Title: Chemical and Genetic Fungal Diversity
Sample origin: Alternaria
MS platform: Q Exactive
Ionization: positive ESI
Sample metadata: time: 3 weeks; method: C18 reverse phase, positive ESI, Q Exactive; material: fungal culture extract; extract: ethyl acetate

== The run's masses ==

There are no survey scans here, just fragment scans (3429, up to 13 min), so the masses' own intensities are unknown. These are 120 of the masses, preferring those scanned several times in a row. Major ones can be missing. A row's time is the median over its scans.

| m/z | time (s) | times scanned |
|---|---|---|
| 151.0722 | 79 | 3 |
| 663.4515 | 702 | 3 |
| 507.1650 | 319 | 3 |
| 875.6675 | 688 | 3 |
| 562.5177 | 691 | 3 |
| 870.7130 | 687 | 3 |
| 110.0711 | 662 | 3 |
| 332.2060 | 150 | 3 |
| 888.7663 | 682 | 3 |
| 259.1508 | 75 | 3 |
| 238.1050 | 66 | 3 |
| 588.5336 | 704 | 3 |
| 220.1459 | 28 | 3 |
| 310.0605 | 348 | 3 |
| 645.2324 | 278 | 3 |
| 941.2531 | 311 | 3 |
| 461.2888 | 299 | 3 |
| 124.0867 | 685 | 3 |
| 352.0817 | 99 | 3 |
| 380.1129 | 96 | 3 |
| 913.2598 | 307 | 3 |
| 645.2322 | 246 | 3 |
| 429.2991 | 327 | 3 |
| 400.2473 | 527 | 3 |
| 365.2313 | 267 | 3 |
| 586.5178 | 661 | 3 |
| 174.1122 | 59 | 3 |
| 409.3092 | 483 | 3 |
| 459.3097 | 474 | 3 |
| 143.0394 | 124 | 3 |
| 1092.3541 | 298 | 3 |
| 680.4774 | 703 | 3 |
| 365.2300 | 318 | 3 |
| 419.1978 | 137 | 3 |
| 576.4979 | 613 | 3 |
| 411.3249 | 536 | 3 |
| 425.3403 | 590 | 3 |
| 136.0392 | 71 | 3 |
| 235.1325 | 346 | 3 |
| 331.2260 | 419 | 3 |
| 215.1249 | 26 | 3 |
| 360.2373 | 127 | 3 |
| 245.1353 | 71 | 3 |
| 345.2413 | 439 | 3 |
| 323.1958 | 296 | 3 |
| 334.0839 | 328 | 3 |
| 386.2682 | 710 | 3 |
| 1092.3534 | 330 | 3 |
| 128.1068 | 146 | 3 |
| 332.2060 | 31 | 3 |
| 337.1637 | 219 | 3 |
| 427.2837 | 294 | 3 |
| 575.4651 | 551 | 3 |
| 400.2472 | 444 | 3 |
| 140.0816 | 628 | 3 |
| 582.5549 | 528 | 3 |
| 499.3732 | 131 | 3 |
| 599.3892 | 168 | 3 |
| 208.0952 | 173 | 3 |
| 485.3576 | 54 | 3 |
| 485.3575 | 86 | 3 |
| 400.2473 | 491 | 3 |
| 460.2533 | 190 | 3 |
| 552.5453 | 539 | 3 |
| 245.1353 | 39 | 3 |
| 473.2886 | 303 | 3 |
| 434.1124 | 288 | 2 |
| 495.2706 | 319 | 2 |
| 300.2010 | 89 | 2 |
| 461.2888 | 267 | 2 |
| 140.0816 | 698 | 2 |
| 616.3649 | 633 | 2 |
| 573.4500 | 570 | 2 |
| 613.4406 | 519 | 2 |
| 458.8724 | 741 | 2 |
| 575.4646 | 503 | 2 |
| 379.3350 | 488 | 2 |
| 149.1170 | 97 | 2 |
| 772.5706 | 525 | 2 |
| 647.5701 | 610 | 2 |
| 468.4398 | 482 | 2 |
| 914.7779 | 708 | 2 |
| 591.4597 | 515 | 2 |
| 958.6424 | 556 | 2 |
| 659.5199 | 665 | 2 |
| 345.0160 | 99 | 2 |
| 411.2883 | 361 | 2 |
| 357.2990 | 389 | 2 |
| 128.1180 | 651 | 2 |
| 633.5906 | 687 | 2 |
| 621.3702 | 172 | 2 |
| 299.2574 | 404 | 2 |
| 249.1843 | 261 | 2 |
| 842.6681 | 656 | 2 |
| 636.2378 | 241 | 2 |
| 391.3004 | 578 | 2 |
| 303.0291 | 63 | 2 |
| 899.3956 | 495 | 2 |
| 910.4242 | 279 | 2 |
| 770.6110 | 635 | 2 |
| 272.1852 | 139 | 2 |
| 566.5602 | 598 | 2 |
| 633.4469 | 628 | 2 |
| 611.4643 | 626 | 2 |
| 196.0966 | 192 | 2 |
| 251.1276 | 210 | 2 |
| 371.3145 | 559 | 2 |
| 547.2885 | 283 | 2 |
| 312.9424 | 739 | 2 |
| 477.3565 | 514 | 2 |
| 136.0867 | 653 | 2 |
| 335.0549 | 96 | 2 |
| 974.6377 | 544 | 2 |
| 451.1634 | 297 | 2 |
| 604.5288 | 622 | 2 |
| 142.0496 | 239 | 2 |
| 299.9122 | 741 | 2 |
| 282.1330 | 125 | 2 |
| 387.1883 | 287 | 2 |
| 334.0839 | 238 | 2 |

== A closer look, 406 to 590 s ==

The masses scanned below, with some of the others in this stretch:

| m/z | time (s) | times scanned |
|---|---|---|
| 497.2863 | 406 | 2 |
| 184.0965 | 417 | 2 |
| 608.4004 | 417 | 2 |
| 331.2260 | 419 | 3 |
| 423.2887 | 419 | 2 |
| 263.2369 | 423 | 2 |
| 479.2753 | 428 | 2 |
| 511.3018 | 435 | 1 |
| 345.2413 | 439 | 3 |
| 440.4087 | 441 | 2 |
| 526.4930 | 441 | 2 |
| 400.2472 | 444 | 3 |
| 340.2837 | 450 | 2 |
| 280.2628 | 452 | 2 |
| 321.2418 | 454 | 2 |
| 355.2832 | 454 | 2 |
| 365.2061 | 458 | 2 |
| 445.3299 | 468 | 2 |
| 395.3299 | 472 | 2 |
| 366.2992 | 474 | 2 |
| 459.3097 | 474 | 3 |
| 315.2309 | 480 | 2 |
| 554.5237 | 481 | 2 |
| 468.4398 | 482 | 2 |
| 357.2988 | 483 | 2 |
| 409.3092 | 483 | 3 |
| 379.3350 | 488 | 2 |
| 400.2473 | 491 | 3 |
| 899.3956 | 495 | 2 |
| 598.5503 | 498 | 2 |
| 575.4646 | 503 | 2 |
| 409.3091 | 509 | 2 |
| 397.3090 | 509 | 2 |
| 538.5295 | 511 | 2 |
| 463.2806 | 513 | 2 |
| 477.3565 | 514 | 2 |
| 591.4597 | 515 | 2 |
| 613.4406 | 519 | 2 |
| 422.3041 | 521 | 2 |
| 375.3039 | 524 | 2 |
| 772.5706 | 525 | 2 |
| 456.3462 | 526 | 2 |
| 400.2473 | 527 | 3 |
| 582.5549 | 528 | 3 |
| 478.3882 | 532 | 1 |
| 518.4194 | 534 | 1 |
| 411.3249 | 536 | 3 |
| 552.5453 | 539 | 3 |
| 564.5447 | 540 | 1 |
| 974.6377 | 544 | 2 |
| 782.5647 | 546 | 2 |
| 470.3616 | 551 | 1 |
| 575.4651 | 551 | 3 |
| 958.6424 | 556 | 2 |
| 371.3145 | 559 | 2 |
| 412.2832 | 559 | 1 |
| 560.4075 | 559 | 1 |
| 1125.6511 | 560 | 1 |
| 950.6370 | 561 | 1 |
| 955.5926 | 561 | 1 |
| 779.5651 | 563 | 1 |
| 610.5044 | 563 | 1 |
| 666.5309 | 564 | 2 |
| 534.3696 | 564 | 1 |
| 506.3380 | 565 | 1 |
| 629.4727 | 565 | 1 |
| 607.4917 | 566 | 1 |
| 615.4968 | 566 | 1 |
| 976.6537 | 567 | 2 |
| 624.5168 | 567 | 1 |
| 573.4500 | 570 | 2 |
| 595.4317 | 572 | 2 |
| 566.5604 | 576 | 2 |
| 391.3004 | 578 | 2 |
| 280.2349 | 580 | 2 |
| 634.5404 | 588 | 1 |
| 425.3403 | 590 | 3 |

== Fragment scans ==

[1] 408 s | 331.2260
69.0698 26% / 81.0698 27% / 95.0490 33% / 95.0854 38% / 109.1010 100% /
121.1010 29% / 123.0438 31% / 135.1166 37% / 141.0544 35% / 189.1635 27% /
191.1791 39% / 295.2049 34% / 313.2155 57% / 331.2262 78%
The ion is C21H31O3+. Likely class: Prenol lipids.
Annotated peaks:
  331.2262 C21H31O3+ precursor
  313.2155 C21H29O2+ (loss of H2O)
  295.2049 C21H27O+ (loss of 2 H2O)
  191.1791 C14H23+ (loss of C7H8O3)
  189.1635 C14H21+ (loss of C7H10O3)
  141.0544 C7H9O3+ (loss of C14H22)
  135.1166 C10H15+ (loss of C11H16O3)
  123.0438 C7H7O2+
  109.1010 C8H13+
  95.0854 C7H11+
  95.0490 C6H7O+
  81.0698 C6H9+
  69.0698 C5H9+

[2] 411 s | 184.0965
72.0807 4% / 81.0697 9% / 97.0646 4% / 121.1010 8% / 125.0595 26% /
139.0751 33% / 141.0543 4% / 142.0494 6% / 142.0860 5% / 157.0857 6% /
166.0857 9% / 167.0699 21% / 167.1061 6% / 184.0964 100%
Likely formula C9H13NO3 ([M+H]+, ion C9H14NO3+).
Annotated peaks:
  184.0964 C9H14NO3+ precursor
  167.0699 C9H11O3+ (loss of NH3)
  166.0857 C9H12NO2+ (loss of H2O)
  157.0857 C8H13O3+ (loss of HCN)
  142.0860 C7H12NO2+ (loss of C2H2O)
  142.0494 C6H8NO3+ (loss of C3H6)
  141.0543 C7H9O3+ (loss of C2H5N)
  139.0751 C8H11O2+ (loss of CH3NO)
  125.0595 C7H9O2+ (loss of C2H5NO)
  97.0646 C6H9O+ (loss of C3H5NO2)
  81.0697 C6H9+ (loss of C3H5NO3)
  72.0807 C4H10N+ (loss of C5H4O3)
Chance of each structure for C9H13NO3 [M+H]+:
  3-Aipta, CC(=O)C1=C(O)C(C(C)C)NC1=O 0.20
  other 0.80

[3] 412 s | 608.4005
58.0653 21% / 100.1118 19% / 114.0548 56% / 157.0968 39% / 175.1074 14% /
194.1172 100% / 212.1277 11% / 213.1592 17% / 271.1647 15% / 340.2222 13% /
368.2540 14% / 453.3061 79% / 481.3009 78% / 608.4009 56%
Likely formula C31H53N5O7 ([M+H]+, ion C31H54N5O7+).
Annotated peaks:
  608.4009 C31H54N5O7+ precursor
  481.3009 C24H41N4O6+ (loss of C7H13NO)
  453.3061 C23H41N4O5+ (loss of C8H13NO2)
  368.2540 C19H34N3O4+
  340.2222 C17H30N3O4+
  271.1647 C13H23N2O4+
  213.1592 C11H21N2O2+
  212.1277 C11H18NO3+
  194.1172 C11H16NO2+
  175.1074 C7H15N2O3+
  157.0968 C7H13N2O2+
  114.0548 C5H8NO2+
  100.1118 C6H14N+
  58.0653 C3H8N+
Chance of each structure for C31H53N5O7 [M+H]+:
  CCC(C)C1NC(=O)C2CCCN2C(=O)C(C(C)CC)OC(=O)CCNC(=O)C(C)N(C)C(=O)C(C(C)CC)N(C)C1=O 0.07
  CCC(C)C1N=C(O)C2CCCN2C(=O)C(CC(C)C)OC(=O)CCN=C(O)C(C)N(C)C(=O)C(C(C)CC)N(C)C1=O 0.06
  other 0.87

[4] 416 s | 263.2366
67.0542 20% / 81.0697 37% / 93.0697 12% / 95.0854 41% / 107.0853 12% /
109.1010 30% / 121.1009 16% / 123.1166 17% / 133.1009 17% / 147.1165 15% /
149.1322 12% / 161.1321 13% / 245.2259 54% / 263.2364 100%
The ion is C18H31O+. Likely class: Fatty Acyls.
Annotated peaks:
  263.2364 C18H31O+ precursor
  245.2259 C18H29+ (loss of H2O)
  161.1321 C12H17+ (loss of C6H14O)
  149.1322 C11H17+ (loss of C7H14O)
  147.1165 C11H15+ (loss of C7H16O)
  133.1009 C10H13+ (loss of C8H18O)
  123.1166 C9H15+ (loss of C9H16O)
  109.1010 C8H13+ (loss of C10H18O)
  107.0853 C8H11+ (loss of C10H20O)
  95.0854 C7H11+ (loss of C11H20O)
  93.0697 C7H9+ (loss of C11H22O)
  81.0697 C6H9+ (loss of C12H22O)
  67.0542 C5H7+ (loss of C13H24O)

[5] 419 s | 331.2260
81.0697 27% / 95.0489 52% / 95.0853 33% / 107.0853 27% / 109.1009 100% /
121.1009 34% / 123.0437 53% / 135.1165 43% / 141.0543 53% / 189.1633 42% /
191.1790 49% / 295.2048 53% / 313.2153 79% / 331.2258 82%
The ion is C21H31O3+. Likely class: Prenol lipids.
Annotated peaks:
  331.2258 C21H31O3+ precursor
  313.2153 C21H29O2+ (loss of H2O)
  295.2048 C21H27O+ (loss of 2 H2O)
  191.1790 C14H23+ (loss of C7H8O3)
  189.1633 C14H21+ (loss of C7H10O3)
  141.0543 C7H9O3+ (loss of C14H22)
  135.1165 C10H15+ (loss of C11H16O3)
  123.0437 C7H7O2+
  109.1009 C8H13+
  107.0853 C8H11+
  95.0853 C7H11+
  95.0489 C6H7O+
  81.0697 C6H9+

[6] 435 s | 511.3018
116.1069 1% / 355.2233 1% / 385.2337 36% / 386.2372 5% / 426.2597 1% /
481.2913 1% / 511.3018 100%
Likely formula C29H44O6 ([M+Na]+, ion C29H44NaO6+).
Annotated peaks:
  511.3018 C29H44NaO6+ precursor
  385.2337 C22H34NaO4+ (loss of C7H10O2)
Chance of each structure for C29H44O6 [M+Na]+:
  CC(C)C1=CC(=O)OC1C(O)C(C)C1CCC2C3CC(=O)C4CC(O)C(O)CC4(C)C3CCC12C 0.34
  other 0.66

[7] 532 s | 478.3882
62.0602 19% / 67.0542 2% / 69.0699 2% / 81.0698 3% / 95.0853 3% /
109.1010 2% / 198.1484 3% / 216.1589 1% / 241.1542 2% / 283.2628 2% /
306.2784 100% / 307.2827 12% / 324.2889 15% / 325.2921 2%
The ion is C29H52NO4+.
Annotated peaks:
  324.2889 C20H38NO2+ (loss of C9H14O2)
  306.2784 C20H36NO+ (loss of C9H16O3)
  62.0602 C2H8NO+

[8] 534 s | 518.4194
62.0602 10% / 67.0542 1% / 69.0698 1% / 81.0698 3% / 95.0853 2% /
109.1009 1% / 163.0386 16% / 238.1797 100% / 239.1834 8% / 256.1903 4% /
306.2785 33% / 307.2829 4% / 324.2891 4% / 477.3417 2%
Level 4: C32H56NO4+.
Annotated peaks:
  306.2785 C20H36NO+
  256.1903 C14H26NO3+
  238.1797 C14H24NO2+
  163.0386 C9H7O3+
  62.0602 C2H8NO+

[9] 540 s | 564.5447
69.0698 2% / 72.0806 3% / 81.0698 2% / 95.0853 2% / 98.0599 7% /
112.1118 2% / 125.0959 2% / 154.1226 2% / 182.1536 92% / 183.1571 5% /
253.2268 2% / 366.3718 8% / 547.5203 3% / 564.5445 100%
Ion formula probably C35H70N3O2+. Another ion of the same compound would help confirm this.
Annotated peaks:
  564.5445 C35H70N3O2+ precursor
  366.3718 C24H48NO+ (loss of C11H22N2O)
  182.1536 C11H20NO+
  98.0599 C5H8NO+

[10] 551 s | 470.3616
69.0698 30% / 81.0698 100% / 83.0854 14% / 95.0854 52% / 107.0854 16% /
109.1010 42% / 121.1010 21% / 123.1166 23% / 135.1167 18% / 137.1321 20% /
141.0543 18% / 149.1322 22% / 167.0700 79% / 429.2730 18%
The ion is C30H48NO3+.
Annotated peaks:
  167.0700 C9H11O3+
  149.1322 C11H17+
  141.0543 C7H9O3+
  137.1321 C10H17+
  135.1167 C10H15+
  123.1166 C9H15+
  109.1010 C8H13+
  107.0854 C8H11+
  95.0854 C7H11+
  83.0854 C6H11+
  81.0698 C6H9+
  69.0698 C5H9+

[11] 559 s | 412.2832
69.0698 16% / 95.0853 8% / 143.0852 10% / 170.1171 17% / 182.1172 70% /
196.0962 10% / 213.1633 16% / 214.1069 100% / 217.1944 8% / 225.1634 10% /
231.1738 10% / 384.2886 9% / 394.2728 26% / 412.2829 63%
The ion is C26H38NO3+.
Annotated peaks:
  412.2829 C26H38NO3+ precursor
  394.2728 C26H36NO2+ (loss of H2O)
  384.2886 C25H38NO2+ (loss of CO)
  231.1738 C16H23O+ (loss of C10H15NO2)
  225.1634 C17H21+ (loss of C9H17NO3)
  217.1944 C16H25+ (loss of C10H13NO3)
  213.1633 C16H21+ (loss of C10H17NO3)
  196.0962 C10H14NO3+
  182.1172 C10H16NO2+
  170.1171 C9H16NO2+
  143.0852 C11H11+
  95.0853 C7H11+
  69.0698 C5H9+

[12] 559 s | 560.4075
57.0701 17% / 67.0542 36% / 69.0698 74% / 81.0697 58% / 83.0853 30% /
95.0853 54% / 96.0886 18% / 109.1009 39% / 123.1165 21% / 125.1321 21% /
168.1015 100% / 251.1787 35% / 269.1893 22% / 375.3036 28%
Tentative formulas, best first: C30H59NO6P+, score 0.56; C37H54NO3+, score 0.43. If right, neutral C30H58NO6P, [M+H]+. Assuming C30H59NO6P+: fragment formulas: 269.1893 C19H25O+, 251.1787 C19H23+, 168.1015 C9H14NO2+, 125.1321 C9H17+, 123.1165 C9H15+, 109.1009 C8H13+, 95.0853 C7H11+, 83.0853 C6H11+, 81.0697 C6H9+, 69.0698 C5H9+, 67.0542 C5H7+, 57.0701 C4H9+.

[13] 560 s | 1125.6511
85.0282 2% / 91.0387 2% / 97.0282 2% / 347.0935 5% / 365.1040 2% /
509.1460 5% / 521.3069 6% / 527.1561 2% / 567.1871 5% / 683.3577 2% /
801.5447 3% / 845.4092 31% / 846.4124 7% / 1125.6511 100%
Low-mass fragments fit 97.0282 C5H5O2+, 85.0282 C4H5O2+.

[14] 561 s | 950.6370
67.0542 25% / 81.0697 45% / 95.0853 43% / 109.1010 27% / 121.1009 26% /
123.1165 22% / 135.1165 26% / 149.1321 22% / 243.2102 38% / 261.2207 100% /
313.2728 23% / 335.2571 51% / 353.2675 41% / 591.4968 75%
Low-mass fragments fit 149.1321 C11H17+, 135.1165 C10H15+, 123.1165 C9H15+, 109.1010 C8H13+, 95.0853 C7H11+, 81.0697 C6H9+, 67.0542 C5H7+.

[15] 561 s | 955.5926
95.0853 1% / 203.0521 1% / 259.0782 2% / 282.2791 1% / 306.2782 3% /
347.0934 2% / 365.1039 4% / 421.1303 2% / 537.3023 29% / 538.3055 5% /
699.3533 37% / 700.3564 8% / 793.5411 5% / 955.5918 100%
Ion formula probably C49H88NaO16+.
Annotated peaks:
  955.5918 C49H88NaO16+ precursor
  793.5411 C43H78NaO11+ (loss of C6H10O5)
  699.3533 C33H56NaO14+
  537.3023 C27H46NaO9+
  421.1303 C15H26NaO12+
  365.1039 C12H22NaO11+
  347.0934 C12H20NaO10+
  259.0782 C9H16NaO7+

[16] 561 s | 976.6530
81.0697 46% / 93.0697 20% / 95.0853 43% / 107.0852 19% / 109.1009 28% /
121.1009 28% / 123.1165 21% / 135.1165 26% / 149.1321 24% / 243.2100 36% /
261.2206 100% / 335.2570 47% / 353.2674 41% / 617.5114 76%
Low-mass fragments fit 149.1321 C11H17+, 135.1165 C10H15+, 123.1165 C9H15+, 109.1009 C8H13+, 107.0852 C8H11+, 95.0853 C7H11+, 93.0697 C7H9+, 81.0697 C6H9+.

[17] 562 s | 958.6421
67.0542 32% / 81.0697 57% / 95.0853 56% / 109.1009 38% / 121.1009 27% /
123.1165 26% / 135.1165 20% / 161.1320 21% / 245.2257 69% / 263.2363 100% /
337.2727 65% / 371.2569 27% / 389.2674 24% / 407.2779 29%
Low-mass fragments fit 161.1320 C12H17+, 135.1165 C10H15+, 123.1165 C9H15+, 109.1009 C8H13+, 95.0853 C7H11+, 81.0697 C6H9+, 67.0542 C5H7+.

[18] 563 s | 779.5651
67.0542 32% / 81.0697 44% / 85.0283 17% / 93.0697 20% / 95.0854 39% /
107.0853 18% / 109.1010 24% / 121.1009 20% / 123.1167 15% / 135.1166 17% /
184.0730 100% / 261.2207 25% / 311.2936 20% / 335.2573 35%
Low-mass fragments fit 135.1166 C10H15+, 123.1167 C9H15+, 109.1010 C8H13+, 107.0853 C8H11+, 95.0854 C7H11+, 93.0697 C7H9+, 85.0283 C4H5O2+, 81.0697 C6H9+, 67.0542 C5H7+.

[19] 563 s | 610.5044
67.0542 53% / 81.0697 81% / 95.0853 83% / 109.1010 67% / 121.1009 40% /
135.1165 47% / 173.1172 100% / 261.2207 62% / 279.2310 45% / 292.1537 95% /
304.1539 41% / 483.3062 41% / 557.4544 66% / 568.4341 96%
The ion is C36H68NO6+. A better scan would help confirm this.
Annotated peaks:
  557.4544 C36H61O4+ (loss of 2 H2O + NH3)
  292.1537 C16H22NO4+
  279.2310 C18H31O2+
  261.2207 C18H29O+
  173.1172 C9H17O3+
  135.1165 C10H15+
  109.1010 C8H13+
  95.0853 C7H11+
  81.0697 C6H9+
  67.0542 C5H7+

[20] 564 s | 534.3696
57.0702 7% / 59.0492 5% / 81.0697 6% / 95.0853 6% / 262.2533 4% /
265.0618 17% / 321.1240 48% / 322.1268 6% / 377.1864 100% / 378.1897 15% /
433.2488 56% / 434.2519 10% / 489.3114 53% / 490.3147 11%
Tentative formulas, best first: C31H53NO4P+, score 0.75. If right, neutral C31H52NO4P, [M+H]+. Assuming C31H53NO4P+: fragment formulas: 489.3114 C29H46O4P+, 433.2488 C25H38O4P+, 377.1864 C21H30O4P+, 321.1240 C17H22O4P+, 265.0618 C13H14O4P+, 262.2533 C18H32N+, 95.0853 C7H11+, 81.0697 C6H9+, 59.0492 C3H7O+, 57.0702 C4H9+. Precursor loses C2H7N to 489.3114.

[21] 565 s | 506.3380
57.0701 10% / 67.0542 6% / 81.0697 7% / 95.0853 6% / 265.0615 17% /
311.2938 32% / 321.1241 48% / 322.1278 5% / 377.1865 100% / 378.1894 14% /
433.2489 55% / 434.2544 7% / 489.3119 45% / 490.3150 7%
Ion formula probably C29H49NO4P+.
Annotated peaks:
  489.3119 C29H46O4P+ (loss of NH3)
  433.2489 C25H38O4P+ (loss of C4H11N)
  377.1865 C21H30O4P+ (loss of C8H19N)
  321.1241 C17H22O4P+ (loss of C12H27N)
  265.0615 C13H14O4P+
  95.0853 C7H11+
  81.0697 C6H9+
  67.0542 C5H7+
  57.0701 C4H9+

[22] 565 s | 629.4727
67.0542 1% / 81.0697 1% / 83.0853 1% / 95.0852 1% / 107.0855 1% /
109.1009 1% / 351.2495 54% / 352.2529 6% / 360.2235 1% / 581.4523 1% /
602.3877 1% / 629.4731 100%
Ion formula probably C37H66NaO6+.
Annotated peaks:
  629.4731 C37H66NaO6+ precursor
  351.2495 C19H36NaO4+

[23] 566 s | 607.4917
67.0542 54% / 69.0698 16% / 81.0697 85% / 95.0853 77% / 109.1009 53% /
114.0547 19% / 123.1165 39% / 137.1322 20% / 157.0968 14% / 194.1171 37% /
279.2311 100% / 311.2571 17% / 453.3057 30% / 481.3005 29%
Ion formula probably C37H67O6+.
Annotated peaks:
  311.2571 C19H35O3+
  279.2311 C18H31O2+
  137.1322 C10H17+
  123.1165 C9H15+
  109.1009 C8H13+
  95.0853 C7H11+
  81.0697 C6H9+
  69.0698 C5H9+
  67.0542 C5H7+

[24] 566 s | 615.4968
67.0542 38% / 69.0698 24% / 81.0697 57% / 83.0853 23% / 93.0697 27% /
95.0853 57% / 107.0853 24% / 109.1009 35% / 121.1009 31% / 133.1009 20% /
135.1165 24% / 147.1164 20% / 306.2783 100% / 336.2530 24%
The ion is C39H67O5+. A better scan would help confirm this.
Annotated peaks:
  147.1164 C11H15+
  135.1165 C10H15+
  133.1009 C10H13+
  109.1009 C8H13+
  107.0853 C8H11+
  95.0853 C7H11+
  93.0697 C7H9+
  83.0853 C6H11+
  81.0697 C6H9+
  69.0698 C5H9+
  67.0542 C5H7+

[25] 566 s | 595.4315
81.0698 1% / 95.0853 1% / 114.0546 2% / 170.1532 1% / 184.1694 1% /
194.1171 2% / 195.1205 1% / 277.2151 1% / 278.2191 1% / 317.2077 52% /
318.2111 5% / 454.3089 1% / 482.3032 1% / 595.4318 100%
Likely formula C36H60O5 ([M+Na]+, ion C36H60NaO5+).
Annotated peaks:
  595.4318 C36H60NaO5+ precursor
  317.2077 C18H30NaO3+

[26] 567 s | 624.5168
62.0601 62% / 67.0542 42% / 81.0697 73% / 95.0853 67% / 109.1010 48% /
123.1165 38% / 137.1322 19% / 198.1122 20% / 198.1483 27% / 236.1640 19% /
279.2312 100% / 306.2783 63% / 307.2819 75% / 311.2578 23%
Low-mass fragments fit 137.1322 C10H17+, 123.1165 C9H15+, 109.1010 C8H13+, 95.0853 C7H11+, 81.0697 C6H9+, 67.0542 C5H7+, 62.0601 C2H8NO+.

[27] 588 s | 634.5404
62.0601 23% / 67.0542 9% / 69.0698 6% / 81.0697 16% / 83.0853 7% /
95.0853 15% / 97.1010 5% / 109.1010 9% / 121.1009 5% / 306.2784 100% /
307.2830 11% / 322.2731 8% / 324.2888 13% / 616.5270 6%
The ion is best explained as C39H72NO5+.
Annotated peaks:
  616.5270 C39H70NO4+ (loss of H2O)
  324.2888 C20H38NO2+
  322.2731 C20H36NO2+
  306.2784 C20H36NO+
  109.1010 C8H13+
  97.1010 C7H13+
  95.0853 C7H11+
  83.0853 C6H11+
  81.0697 C6H9+
  69.0698 C5H9+
  67.0542 C5H7+
  62.0601 C2H8NO+

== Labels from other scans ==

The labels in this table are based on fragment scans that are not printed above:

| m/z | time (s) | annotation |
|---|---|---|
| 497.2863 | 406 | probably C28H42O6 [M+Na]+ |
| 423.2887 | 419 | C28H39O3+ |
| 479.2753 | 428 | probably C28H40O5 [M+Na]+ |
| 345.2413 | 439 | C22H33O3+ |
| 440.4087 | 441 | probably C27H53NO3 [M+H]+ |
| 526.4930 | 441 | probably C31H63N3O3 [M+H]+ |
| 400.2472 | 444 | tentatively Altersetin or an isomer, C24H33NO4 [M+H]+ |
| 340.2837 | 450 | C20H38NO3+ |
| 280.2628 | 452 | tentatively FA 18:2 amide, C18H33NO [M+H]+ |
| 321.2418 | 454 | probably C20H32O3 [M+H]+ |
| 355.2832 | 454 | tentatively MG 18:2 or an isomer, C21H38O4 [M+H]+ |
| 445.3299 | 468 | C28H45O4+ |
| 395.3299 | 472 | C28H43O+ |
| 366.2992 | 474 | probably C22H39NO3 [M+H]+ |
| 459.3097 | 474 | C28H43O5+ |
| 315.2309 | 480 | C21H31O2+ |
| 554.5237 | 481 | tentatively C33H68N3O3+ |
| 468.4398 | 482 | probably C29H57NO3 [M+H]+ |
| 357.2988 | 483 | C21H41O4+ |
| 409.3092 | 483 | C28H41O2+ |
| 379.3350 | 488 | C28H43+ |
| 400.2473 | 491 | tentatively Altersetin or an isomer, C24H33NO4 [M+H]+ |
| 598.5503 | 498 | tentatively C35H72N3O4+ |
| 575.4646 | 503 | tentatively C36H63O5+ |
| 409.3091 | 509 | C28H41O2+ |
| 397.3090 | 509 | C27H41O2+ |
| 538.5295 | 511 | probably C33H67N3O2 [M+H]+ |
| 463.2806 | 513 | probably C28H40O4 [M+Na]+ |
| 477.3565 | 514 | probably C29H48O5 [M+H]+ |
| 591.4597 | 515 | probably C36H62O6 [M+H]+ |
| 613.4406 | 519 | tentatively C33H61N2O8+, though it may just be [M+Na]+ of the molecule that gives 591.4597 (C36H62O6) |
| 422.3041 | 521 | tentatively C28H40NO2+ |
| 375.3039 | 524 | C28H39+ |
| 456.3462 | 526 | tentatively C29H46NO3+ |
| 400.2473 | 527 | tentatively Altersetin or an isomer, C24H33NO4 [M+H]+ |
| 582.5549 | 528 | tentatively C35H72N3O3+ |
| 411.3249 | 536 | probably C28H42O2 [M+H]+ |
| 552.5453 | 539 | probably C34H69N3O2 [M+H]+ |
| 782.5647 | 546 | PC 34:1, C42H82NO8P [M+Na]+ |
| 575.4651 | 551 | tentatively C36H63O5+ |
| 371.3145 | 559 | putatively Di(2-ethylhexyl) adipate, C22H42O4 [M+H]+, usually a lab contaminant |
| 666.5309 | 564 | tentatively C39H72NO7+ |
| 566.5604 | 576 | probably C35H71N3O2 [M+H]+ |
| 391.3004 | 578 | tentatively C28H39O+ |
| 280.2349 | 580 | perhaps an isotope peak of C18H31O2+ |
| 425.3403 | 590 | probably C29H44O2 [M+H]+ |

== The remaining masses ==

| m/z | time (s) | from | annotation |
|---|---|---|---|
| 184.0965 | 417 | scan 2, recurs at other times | probably C9H13NO3 [M+H]+ (perhaps background, or a peak's tail) |
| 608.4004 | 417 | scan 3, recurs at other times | probably C31H53N5O7 [M+H]+ (perhaps background, or a peak's tail) |
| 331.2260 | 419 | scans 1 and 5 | C21H31O3+ |
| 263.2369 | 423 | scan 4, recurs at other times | C18H31O+ (perhaps background, or a peak's tail) |
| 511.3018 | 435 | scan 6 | probably C29H44O6 [M+Na]+ |
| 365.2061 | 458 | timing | probably [M+2Na-H]+ of the molecule that gives 321.2418 (C20H32O3) |
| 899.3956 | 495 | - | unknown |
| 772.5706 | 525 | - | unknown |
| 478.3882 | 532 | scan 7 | C29H52NO4+ |
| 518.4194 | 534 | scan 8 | C32H56NO4+ |
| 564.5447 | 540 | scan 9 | tentatively C35H70N3O2+ |
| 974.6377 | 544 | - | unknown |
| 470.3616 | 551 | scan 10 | C30H48NO3+ |
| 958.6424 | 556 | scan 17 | unknown |
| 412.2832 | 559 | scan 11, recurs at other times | C26H38NO3+ (perhaps background, or a peak's tail) |
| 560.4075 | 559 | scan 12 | unknown |
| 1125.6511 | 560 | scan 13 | unknown |
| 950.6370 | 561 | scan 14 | unknown |
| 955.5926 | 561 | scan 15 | tentatively C49H88NaO16+ |
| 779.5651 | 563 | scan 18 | unknown |
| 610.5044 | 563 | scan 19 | probably C36H68NO6+ |
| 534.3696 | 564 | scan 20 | unknown |
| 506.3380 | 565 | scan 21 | tentatively C29H49NO4P+ |
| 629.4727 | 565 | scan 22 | tentatively C37H66NaO6+ |
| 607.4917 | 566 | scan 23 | tentatively C37H67O6+ |
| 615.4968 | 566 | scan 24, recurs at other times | probably C39H67O5+ (perhaps background, or a peak's tail) |
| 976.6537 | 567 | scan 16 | unknown |
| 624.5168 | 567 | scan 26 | unknown |
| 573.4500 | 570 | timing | probably [M+H]+ of the molecule that gives 595.4317 (C36H60O5) |
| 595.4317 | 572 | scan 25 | probably C36H60O5 [M+Na]+ |
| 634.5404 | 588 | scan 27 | C39H72NO5+ |

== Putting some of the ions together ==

- At 454 s, 2 masses probably come from one molecule, C20H32O3: 321.2418 [M+H]+ and 365.2061 [M+2Na-H]+.
- At 572 s, 2 masses probably come from one molecule, C36H60O5: 595.4317 [M+Na]+ and 573.4500 [M+H]+.